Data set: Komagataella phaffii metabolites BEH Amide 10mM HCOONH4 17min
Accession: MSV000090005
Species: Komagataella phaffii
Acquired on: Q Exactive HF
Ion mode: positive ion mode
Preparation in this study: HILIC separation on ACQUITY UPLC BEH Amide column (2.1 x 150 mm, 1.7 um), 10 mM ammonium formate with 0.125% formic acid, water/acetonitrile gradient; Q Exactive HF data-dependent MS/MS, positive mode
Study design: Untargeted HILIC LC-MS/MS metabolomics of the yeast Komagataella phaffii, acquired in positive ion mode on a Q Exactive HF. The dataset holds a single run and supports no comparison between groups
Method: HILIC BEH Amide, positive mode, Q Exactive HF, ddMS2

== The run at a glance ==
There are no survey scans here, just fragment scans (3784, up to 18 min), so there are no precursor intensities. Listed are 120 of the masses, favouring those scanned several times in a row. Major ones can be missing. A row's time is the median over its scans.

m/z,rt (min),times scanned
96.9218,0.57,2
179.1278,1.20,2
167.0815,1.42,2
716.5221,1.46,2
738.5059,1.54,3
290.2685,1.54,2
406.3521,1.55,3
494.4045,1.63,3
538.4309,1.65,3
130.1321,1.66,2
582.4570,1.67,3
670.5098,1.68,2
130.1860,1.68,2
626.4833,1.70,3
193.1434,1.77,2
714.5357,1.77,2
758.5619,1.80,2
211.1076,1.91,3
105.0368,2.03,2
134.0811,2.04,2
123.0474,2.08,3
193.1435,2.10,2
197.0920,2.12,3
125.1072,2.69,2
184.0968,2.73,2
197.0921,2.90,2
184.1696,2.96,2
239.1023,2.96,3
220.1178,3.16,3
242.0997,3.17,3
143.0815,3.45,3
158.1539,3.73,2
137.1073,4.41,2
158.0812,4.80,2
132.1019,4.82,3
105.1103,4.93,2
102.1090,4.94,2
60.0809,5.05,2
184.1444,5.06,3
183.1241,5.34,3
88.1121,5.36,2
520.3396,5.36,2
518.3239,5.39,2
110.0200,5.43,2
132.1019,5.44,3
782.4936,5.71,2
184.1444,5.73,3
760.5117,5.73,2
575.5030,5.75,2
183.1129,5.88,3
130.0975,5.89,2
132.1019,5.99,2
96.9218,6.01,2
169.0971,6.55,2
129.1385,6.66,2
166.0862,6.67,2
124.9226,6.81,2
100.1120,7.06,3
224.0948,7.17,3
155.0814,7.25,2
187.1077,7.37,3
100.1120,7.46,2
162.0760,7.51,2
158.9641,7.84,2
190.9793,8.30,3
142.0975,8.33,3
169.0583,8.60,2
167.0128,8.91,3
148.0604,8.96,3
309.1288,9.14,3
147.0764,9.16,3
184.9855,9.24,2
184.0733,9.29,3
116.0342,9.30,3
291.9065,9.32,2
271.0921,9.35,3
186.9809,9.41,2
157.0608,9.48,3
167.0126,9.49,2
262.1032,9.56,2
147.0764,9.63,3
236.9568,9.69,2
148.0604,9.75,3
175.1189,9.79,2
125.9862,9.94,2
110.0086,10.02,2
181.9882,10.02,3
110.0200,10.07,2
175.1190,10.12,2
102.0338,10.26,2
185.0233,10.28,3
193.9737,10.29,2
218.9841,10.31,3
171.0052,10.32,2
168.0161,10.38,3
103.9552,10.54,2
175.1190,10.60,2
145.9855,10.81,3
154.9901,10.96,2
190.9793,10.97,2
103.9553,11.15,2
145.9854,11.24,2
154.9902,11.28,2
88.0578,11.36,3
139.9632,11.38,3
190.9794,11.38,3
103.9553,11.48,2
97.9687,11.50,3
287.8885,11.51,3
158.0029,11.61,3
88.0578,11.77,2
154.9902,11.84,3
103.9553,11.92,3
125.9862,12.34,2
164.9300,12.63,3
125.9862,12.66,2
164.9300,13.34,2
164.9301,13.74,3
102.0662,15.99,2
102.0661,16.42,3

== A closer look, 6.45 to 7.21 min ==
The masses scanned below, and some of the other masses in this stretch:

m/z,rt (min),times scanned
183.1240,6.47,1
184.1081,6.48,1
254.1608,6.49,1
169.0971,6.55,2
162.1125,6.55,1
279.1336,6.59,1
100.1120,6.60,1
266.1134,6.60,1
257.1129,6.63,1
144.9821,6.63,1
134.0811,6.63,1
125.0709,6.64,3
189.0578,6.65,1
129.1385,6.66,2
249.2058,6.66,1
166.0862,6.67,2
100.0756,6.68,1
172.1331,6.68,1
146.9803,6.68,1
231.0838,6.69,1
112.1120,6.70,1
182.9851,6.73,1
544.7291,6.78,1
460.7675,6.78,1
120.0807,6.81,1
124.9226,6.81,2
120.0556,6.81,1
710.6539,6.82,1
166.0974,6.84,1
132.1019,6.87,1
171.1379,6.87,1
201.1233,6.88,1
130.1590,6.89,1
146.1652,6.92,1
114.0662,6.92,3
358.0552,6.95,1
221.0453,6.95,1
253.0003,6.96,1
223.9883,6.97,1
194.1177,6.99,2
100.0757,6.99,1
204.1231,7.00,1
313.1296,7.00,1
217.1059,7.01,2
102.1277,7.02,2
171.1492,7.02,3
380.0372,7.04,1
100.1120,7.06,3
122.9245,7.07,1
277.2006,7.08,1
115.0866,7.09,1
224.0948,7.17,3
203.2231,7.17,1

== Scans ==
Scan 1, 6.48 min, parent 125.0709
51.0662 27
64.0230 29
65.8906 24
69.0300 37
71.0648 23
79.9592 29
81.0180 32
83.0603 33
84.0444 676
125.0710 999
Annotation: The ion is C6H9N2O+. This scan alone may not settle the call. Estimated probability 0.97.
Peak assignments: m/z 83.0603 C4H7N2+ (C2H2O lost); m/z 84.0444 C4H6NO+ (C2H3N lost); m/z 125.0710 precursor

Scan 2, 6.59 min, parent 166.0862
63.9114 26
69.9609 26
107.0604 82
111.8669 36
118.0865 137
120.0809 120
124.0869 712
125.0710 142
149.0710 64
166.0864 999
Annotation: The ion is C9H12NO2+. This scan alone may not settle the call.

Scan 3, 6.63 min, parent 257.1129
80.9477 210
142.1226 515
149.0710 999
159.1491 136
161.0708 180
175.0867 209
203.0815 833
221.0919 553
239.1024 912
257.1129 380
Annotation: C11H17N2O5+; most likely C11H16N2O5 as [M+H]+. No structure assigned. Estimated probability 0.83.
Peak assignments: m/z 142.1226 C8H16NO+; m/z 149.0710 C8H9N2O+; m/z 161.0708 C9H9N2O+; m/z 175.0867 C10H11N2O+; m/z 203.0815 C11H11N2O2+ (3 H2O lost); m/z 221.0919 C11H13N2O3+ (2 H2O lost); m/z 239.1024 C11H15N2O4+ (H2O lost); m/z 257.1129 precursor

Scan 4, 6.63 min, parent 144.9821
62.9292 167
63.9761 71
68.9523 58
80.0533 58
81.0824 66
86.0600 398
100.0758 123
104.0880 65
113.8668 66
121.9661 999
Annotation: Likely inorganic or metal-containing ion. Estimated probability 0.80.

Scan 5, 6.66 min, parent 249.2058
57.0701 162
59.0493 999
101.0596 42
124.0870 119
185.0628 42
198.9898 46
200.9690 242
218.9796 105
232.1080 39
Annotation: Fragments with one fitting formula: 124.0870 C6H10N3+, 59.0493 C3H7O+, 57.0701 C4H9+. Formula candidates: C13H29O4+, score 0.31. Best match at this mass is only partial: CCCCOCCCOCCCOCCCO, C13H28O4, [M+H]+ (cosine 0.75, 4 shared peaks).

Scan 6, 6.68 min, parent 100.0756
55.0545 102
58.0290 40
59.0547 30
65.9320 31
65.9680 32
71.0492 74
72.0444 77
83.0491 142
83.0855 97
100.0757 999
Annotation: The ion is C5H10NO+. Estimated probability 0.98.
Peak assignments: m/z 55.0545 C4H7+ (CH3NO lost); m/z 58.0290 C2H4NO+ (C3H6 lost); m/z 71.0492 C4H7O+ (CH3N lost); m/z 72.0444 C3H6NO+ (C2H4 lost); m/z 83.0491 C5H7O+ (NH3 lost); m/z 100.0757 precursor

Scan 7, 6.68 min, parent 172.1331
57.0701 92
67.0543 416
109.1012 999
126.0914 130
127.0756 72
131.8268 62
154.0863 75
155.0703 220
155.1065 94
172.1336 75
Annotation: The ion is C9H18NO2+. Estimated probability 1.00.
Peak assignments: m/z 57.0701 C4H9+; m/z 67.0543 C5H7+; m/z 109.1012 C8H13+ (CH5NO2 lost); m/z 126.0914 C7H12NO+ (C2H6O lost); m/z 127.0756 C7H11O2+ (C2H7N lost); m/z 155.1065 C9H15O2+ (NH3 lost); m/z 172.1336 precursor

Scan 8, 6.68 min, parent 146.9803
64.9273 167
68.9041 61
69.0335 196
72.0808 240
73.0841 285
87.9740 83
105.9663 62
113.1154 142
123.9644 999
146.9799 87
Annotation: No confident match or formula.

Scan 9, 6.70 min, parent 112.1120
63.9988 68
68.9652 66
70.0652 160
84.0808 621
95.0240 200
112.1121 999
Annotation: The ion is C7H14N+. Estimated probability 1.00.
Peak assignments: m/z 70.0652 C4H8N+ (C3H6 lost); m/z 84.0808 C5H10N+ (C2H4 lost); m/z 112.1121 precursor

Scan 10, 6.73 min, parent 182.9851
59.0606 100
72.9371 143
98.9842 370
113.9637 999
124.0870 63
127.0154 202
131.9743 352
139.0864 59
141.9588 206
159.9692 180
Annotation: Likely inorganic or metal-containing ion. Estimated probability 0.80.

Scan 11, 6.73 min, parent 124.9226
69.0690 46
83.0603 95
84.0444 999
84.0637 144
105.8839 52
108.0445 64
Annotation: Unknown.

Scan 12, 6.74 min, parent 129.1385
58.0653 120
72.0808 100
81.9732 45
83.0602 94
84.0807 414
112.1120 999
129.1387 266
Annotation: C7H17N2+; most likely C7H16N2 as [M+H]+. No structure assigned. Estimated probability 0.93.
Candidates for C7H16N2 [M+H]+, with the chance of each: 3-pyrrolidin-1-ylpropan-1-amine, NCCCN1CCCC1 23%; other 77%
Peak assignments: m/z 58.0653 C3H8N+ (C4H9N lost); m/z 72.0808 C4H10N+ (C3H7N lost); m/z 84.0807 C5H10N+ (C2H7N lost); m/z 112.1120 C7H14N+ (NH3 lost); m/z 129.1387 precursor

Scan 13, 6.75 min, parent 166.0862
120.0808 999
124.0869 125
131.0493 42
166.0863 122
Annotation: Best structure, with high confidence: Phenylalanine, NC(Cc1ccccc1)C(=O)O (C9H11NO2, [M+H]+). Estimated probability 0.93.
Candidates for C9H11NO2 [M+H]+, with the chance of each: Phenylalanine, NC(Cc1ccccc1)C(=O)O 93%; other 7%
Peak assignments: m/z 120.0808 C8H10N+ phenylalanine immonium; m/z 131.0493 C9H7O+ (H2O + NH3 lost); m/z 166.0863 precursor

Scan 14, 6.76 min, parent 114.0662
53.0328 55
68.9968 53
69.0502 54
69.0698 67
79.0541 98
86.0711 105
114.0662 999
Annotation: C4H8N3O+; most likely C4H7N3O as [M+H]+. No structure assigned.

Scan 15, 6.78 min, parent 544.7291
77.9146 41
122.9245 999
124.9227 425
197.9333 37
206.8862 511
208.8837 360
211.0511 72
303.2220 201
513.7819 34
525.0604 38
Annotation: Likely inorganic or metal-containing ion. Estimated probability 0.80.

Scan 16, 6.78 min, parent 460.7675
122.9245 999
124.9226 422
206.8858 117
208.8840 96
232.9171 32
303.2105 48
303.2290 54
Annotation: Likely inorganic or metal-containing ion. Estimated probability 0.80.

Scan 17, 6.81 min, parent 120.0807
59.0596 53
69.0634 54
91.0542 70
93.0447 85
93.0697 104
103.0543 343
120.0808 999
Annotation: The ion is C8H10N+. Possibly formed in the source. Estimated probability 1.00.
Peak assignments: m/z 91.0542 C7H7+ (CH3N lost); m/z 93.0697 C7H9+ (HCN lost); m/z 103.0543 C8H7+ (NH3 lost); m/z 120.0808 precursor

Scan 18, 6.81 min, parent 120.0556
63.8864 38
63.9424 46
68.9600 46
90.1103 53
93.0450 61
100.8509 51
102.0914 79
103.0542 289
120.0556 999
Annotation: Best ion formula, uncertain: C6H6N3+.

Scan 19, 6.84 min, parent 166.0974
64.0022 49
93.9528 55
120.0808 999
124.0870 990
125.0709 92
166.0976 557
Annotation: Mass differences fit C2H2O to 124.0870. Formula candidates: C8H12N3O+, score 0.67. The first would be C8H11N3O as [M+H]+. Under C8H12N3O+: fragments: 125.0709 C6H9N2O+, 124.0870 C6H10N3+.

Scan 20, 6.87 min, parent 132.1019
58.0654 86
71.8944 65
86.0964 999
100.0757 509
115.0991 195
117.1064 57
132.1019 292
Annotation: The ion is C6H14NO2+. Estimated probability 0.99.
Peak assignments: m/z 58.0654 C3H8N+ (C3H6O2 lost); m/z 86.0964 C5H12N+ (CH2O2 lost); m/z 100.0757 C5H10NO+ (CH4O lost); m/z 132.1019 precursor

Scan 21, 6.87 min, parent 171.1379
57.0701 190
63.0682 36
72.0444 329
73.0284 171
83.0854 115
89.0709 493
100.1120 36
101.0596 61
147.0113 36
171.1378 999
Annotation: C10H19O2+; most likely C10H18O2 as [M+H]+. No structure assigned.

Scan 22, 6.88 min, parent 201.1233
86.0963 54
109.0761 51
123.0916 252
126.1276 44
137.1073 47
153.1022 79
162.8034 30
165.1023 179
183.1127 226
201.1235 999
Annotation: The ion is C9H17N2O3+. Estimated probability 0.99.
Peak assignments: m/z 86.0963 C5H12N+; m/z 109.0761 C6H9N2+ (C3H8O3 lost); m/z 123.0916 C7H11N2+ (C2H6O3 lost); m/z 126.1276 C8H16N+ (CHNO3 lost); m/z 137.1073 C8H13N2+ (CH2O2 + H2O lost); m/z 153.1022 C8H13N2O+ (CH4O2 lost); m/z 165.1023 C9H13N2O+ (2 H2O lost); m/z 183.1127 C9H15N2O2+ (H2O lost); m/z 201.1235 precursor

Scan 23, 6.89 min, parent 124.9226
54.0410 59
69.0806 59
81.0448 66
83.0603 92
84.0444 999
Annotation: No confident match or formula.

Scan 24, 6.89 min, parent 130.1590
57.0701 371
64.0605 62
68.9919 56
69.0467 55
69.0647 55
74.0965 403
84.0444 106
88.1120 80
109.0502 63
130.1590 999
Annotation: The ion is C8H20N+. Estimated probability 1.00.
Peak assignments: m/z 57.0701 C4H9+ (C4H11N lost); m/z 74.0965 C4H12N+ (C4H8 lost); m/z 88.1120 C5H14N+ (C3H6 lost); m/z 130.1590 precursor

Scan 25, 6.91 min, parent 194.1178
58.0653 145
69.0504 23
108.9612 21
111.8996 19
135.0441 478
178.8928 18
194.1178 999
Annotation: C11H16NO2+; most likely C11H15NO2 as [M+H]+. No structure assigned. Estimated probability 0.93.
Candidates for C11H15NO2 [M+H]+, with the chance of each: 1,3-Benzodioxolylbutanamine, CCC(N)Cc1ccc2c(c1)OCO2 19%; 3-[[ethyl(methyl)amino]methyl]benzoic acid, CCN(C)Cc1cccc(C(=O)O)c1 5%; CNC(C)Cc1cccc(C(=O)O)c1 (in silico) 3%; other 73%
Peak assignments: m/z 58.0653 C3H8N+; m/z 135.0441 C8H7O2+ (C3H9N lost); m/z 194.1178 precursor

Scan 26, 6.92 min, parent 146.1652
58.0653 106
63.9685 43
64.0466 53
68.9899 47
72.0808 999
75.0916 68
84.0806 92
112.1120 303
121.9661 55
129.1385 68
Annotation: Putatively spermidine (C7H19N3, [M+H]+): C(CN)CCNCCCN Stereochemistry is not determined.
Peak assignments: m/z 58.0653 C3H8N+ (C4H12N2 lost); m/z 72.0808 C4H10N+ (*CCCCN); m/z 75.0916 C3H11N2+ (C4H9N lost); m/z 129.1385 C7H17N2+ (NH3 lost)

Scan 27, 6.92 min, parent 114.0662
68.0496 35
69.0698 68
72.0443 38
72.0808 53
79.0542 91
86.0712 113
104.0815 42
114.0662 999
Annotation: Tentatively Creatinine, CN1CC(=O)NC1=N (C4H7N3O, [M+H]+).

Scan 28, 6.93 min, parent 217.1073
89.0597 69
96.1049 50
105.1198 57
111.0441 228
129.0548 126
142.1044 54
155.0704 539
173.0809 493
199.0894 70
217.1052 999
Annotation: Formula candidates: C10H17O5+, score 0.56. The first would be C10H16O5 as [M+H]+. Under C10H17O5+: fragments: 173.0809 C8H13O4+, 155.0704 C8H11O3+, 129.0548 C6H9O3+, 111.0441 C6H7O2+, 89.0597 C4H9O2+.

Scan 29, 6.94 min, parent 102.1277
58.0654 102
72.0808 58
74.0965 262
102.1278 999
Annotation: C6H16N+; most likely C6H15N as [M+H]+. No structure assigned. Estimated probability 0.92.
Candidates for C6H15N [M+H]+, with the chance of each: Triethylamine, CCN(CC)CC 45%; other 55%
Peak assignments: m/z 58.0654 C3H8N+ (C3H8 lost); m/z 72.0808 C4H10N+ (C2H6 lost); m/z 74.0965 C4H12N+ (C2H4 lost); m/z 102.1278 precursor

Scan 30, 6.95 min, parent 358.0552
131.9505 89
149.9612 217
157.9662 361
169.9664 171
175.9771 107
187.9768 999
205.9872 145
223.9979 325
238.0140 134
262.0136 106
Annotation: Likely inorganic or metal-containing ion. Estimated probability 0.80.

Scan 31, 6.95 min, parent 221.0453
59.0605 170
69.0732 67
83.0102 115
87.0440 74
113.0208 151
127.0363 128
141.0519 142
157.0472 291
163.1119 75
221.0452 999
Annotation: Fragments with one fitting formula: 59.0605 C2H7N2+.

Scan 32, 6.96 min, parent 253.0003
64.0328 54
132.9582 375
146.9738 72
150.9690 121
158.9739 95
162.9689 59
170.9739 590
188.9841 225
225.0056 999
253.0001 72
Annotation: Mass differences fit CO to 225.0056, CH2O2 + H2O to 188.9841. Formula candidates: C5H12NaO6P2+, score 0.32.

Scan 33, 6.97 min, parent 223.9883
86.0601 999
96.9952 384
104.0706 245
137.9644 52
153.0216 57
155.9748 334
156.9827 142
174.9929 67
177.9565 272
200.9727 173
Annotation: No annotation.

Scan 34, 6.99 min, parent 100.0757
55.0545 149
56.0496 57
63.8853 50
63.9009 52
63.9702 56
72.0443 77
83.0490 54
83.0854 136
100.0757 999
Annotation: The ion is C5H10NO+. Estimated probability 1.00.
Peak assignments: m/z 55.0545 C4H7+ (CH3NO lost); m/z 56.0496 C3H6N+ (C2H4O lost); m/z 72.0443 C3H6NO+ (C2H4 lost); m/z 83.0490 C5H7O+ (NH3 lost); m/z 100.0757 precursor

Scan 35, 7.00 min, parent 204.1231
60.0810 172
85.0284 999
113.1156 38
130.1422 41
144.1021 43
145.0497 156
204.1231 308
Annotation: The ion is C9H18NO4+. Estimated probability 1.00.
Peak assignments: m/z 60.0810 C3H10N+; m/z 85.0284 C4H5O2+; m/z 144.1021 C7H14NO2+ (C2H4O2 lost); m/z 145.0497 C6H9O4+ (C3H9N lost); m/z 204.1231 precursor

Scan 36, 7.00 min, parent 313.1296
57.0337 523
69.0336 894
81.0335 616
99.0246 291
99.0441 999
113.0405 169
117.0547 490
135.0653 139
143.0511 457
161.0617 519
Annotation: Fragments with one fitting formula: 135.0653 C5H11O4+, 117.0547 C5H9O3+, 99.0441 C5H7O2+, 81.0335 C5H5O+, 69.0336 C4H5O+, 57.0337 C3H5O+.

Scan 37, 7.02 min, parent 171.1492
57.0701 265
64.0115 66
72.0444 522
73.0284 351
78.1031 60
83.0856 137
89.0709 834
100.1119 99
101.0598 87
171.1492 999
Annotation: C9H19N2O+; most likely C9H18N2O as [M+H]+. No structure assigned. Estimated probability 0.95.
Candidates for C9H18N2O [M+H]+, with the chance of each: 3-Cyclohexyl-1,1-dimethylurea, CN(C)C(=O)NC1CCCCC1 36%; other 64%
Peak assignments: m/z 57.0701 C4H9+; m/z 72.0444 C3H6NO+ (C6H13N lost); m/z 83.0856 C6H11+ (C3H8N2O lost); m/z 89.0709 C3H9N2O+ (C6H10 lost); m/z 100.1119 C6H14N+ (C3H5NO lost); m/z 171.1492 precursor

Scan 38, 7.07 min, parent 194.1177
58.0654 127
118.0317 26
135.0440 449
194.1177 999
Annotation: C11H16NO2+; most likely C11H15NO2 as [M+H]+. No structure assigned. Estimated probability 0.94.
Candidates for C11H15NO2 [M+H]+, with the chance of each: 1,3-Benzodioxolylbutanamine, CCC(N)Cc1ccc2c(c1)OCO2 10%; 3-[[ethyl(methyl)amino]methyl]benzoic acid, CCN(C)Cc1cccc(C(=O)O)c1 4%; CNC(C)Cc1cccc(C(=O)O)c1 (in silico) 4%; other 82%
Peak assignments: m/z 58.0654 C3H8N+; m/z 135.0440 C8H7O2+ (C3H9N lost); m/z 194.1177 precursor

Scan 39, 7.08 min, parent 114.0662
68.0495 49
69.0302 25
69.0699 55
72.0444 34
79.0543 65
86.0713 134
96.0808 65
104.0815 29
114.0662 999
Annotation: Likely Creatinine, CN1CC(=O)NC1=N (C4H7N3O, [M+H]+).

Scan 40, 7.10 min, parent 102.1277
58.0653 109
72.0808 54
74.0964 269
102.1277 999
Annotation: C6H16N+; most likely C6H15N as [M+H]+. No structure assigned. Estimated probability 0.92.
Candidates for C6H15N [M+H]+, with the chance of each: Triethylamine, CCN(CC)CC 45%; other 55%
Peak assignments: m/z 58.0653 C3H8N+ (C3H8 lost); m/z 72.0808 C4H10N+ (C2H6 lost); m/z 74.0964 C4H12N+ (C2H4 lost); m/z 102.1277 precursor

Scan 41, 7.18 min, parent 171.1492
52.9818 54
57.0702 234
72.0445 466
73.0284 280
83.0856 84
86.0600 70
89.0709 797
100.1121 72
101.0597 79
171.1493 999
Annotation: C9H19N2O+; most likely C9H18N2O as [M+H]+. No structure assigned. Estimated probability 0.95.
Candidates for C9H18N2O [M+H]+, with the chance of each: 3-Cyclohexyl-1,1-dimethylurea, CN(C)C(=O)NC1CCCCC1 35%; other 65%
Peak assignments: m/z 57.0702 C4H9+; m/z 72.0445 C3H6NO+ (C6H13N lost); m/z 83.0856 C6H11+ (C3H8N2O lost); m/z 86.0600 C4H8NO+ (C5H11N lost); m/z 89.0709 C3H9N2O+ (C6H10 lost); m/z 100.1121 C6H14N+ (C3H5NO lost); m/z 171.1493 precursor

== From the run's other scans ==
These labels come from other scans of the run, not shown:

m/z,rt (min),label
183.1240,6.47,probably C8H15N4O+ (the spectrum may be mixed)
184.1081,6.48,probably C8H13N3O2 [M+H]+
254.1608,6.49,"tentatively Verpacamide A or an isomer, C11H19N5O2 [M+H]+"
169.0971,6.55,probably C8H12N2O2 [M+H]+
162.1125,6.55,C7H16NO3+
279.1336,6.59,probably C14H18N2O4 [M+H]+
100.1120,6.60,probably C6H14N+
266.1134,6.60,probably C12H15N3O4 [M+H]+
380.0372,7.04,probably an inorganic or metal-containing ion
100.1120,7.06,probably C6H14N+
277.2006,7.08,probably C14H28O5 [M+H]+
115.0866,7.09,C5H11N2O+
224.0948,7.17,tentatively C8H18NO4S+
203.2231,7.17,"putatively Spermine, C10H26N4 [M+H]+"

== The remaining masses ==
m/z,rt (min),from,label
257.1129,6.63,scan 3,probably C11H16N2O5 [M+H]+
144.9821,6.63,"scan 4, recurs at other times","probably an inorganic or metal-containing ion (perhaps background, or a peak's tail)"
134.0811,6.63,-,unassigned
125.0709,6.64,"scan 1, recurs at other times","probably C6H9N2O+ (perhaps background, or a peak's tail)"
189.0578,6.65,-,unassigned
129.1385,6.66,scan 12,probably C7H16N2 [M+H]+
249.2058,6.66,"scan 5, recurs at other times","unassigned (perhaps background, or a peak's tail)"
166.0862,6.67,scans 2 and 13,"Phenylalanine, C9H11NO2 [M+H]+"
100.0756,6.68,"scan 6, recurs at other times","C5H10NO+ (perhaps background, or a peak's tail)"
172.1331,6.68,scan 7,C9H18NO2+
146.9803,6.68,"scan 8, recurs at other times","unassigned (perhaps background, or a peak's tail)"
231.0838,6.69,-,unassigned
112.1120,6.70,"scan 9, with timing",probably [M+H-NH3]+ of the molecule that gives 129.1385 (C7H16N2)
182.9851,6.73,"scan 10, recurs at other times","probably an inorganic or metal-containing ion (perhaps background, or a peak's tail)"
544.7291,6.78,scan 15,probably an inorganic or metal-containing ion
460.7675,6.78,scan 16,probably an inorganic or metal-containing ion
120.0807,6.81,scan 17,C8H10N+
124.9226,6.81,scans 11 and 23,unassigned
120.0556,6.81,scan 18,tentatively C6H6N3+
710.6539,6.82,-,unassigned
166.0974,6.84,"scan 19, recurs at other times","unassigned (perhaps background, or a peak's tail)"
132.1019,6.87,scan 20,C6H14NO2+
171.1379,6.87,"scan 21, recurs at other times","probably C10H18O2 [M+H]+ (perhaps background, or a peak's tail)"
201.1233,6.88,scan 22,C9H17N2O3+
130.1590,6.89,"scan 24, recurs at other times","C8H20N+ (perhaps background, or a peak's tail)"
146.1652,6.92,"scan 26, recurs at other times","putatively spermidine, C7H19N3 [M+H]+ (perhaps background, or a peak's tail)"
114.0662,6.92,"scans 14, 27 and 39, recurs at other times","likely Creatinine, C4H7N3O [M+H]+ (perhaps background, or a peak's tail)"
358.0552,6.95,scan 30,probably an inorganic or metal-containing ion
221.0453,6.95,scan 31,unassigned
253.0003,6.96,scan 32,unassigned
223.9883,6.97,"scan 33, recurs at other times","unassigned (perhaps background, or a peak's tail)"
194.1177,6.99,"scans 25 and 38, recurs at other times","probably C11H15NO2 [M+H]+ (perhaps background, or a peak's tail)"
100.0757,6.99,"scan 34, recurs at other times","C5H10NO+ (perhaps background, or a peak's tail)"
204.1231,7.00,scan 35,C9H18NO4+
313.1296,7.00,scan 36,unassigned
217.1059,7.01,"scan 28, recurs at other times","unassigned (perhaps background, or a peak's tail)"
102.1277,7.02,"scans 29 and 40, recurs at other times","probably C6H15N [M+H]+ (perhaps background, or a peak's tail)"
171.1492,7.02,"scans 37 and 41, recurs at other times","probably C9H18N2O [M+H]+ (perhaps background, or a peak's tail)"
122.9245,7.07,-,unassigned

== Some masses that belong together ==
- At 6.66 min, 2 masses probably come from one molecule, C7H16N2: 129.1385 [M+H]+ and 112.1120 [M+H-NH3]+.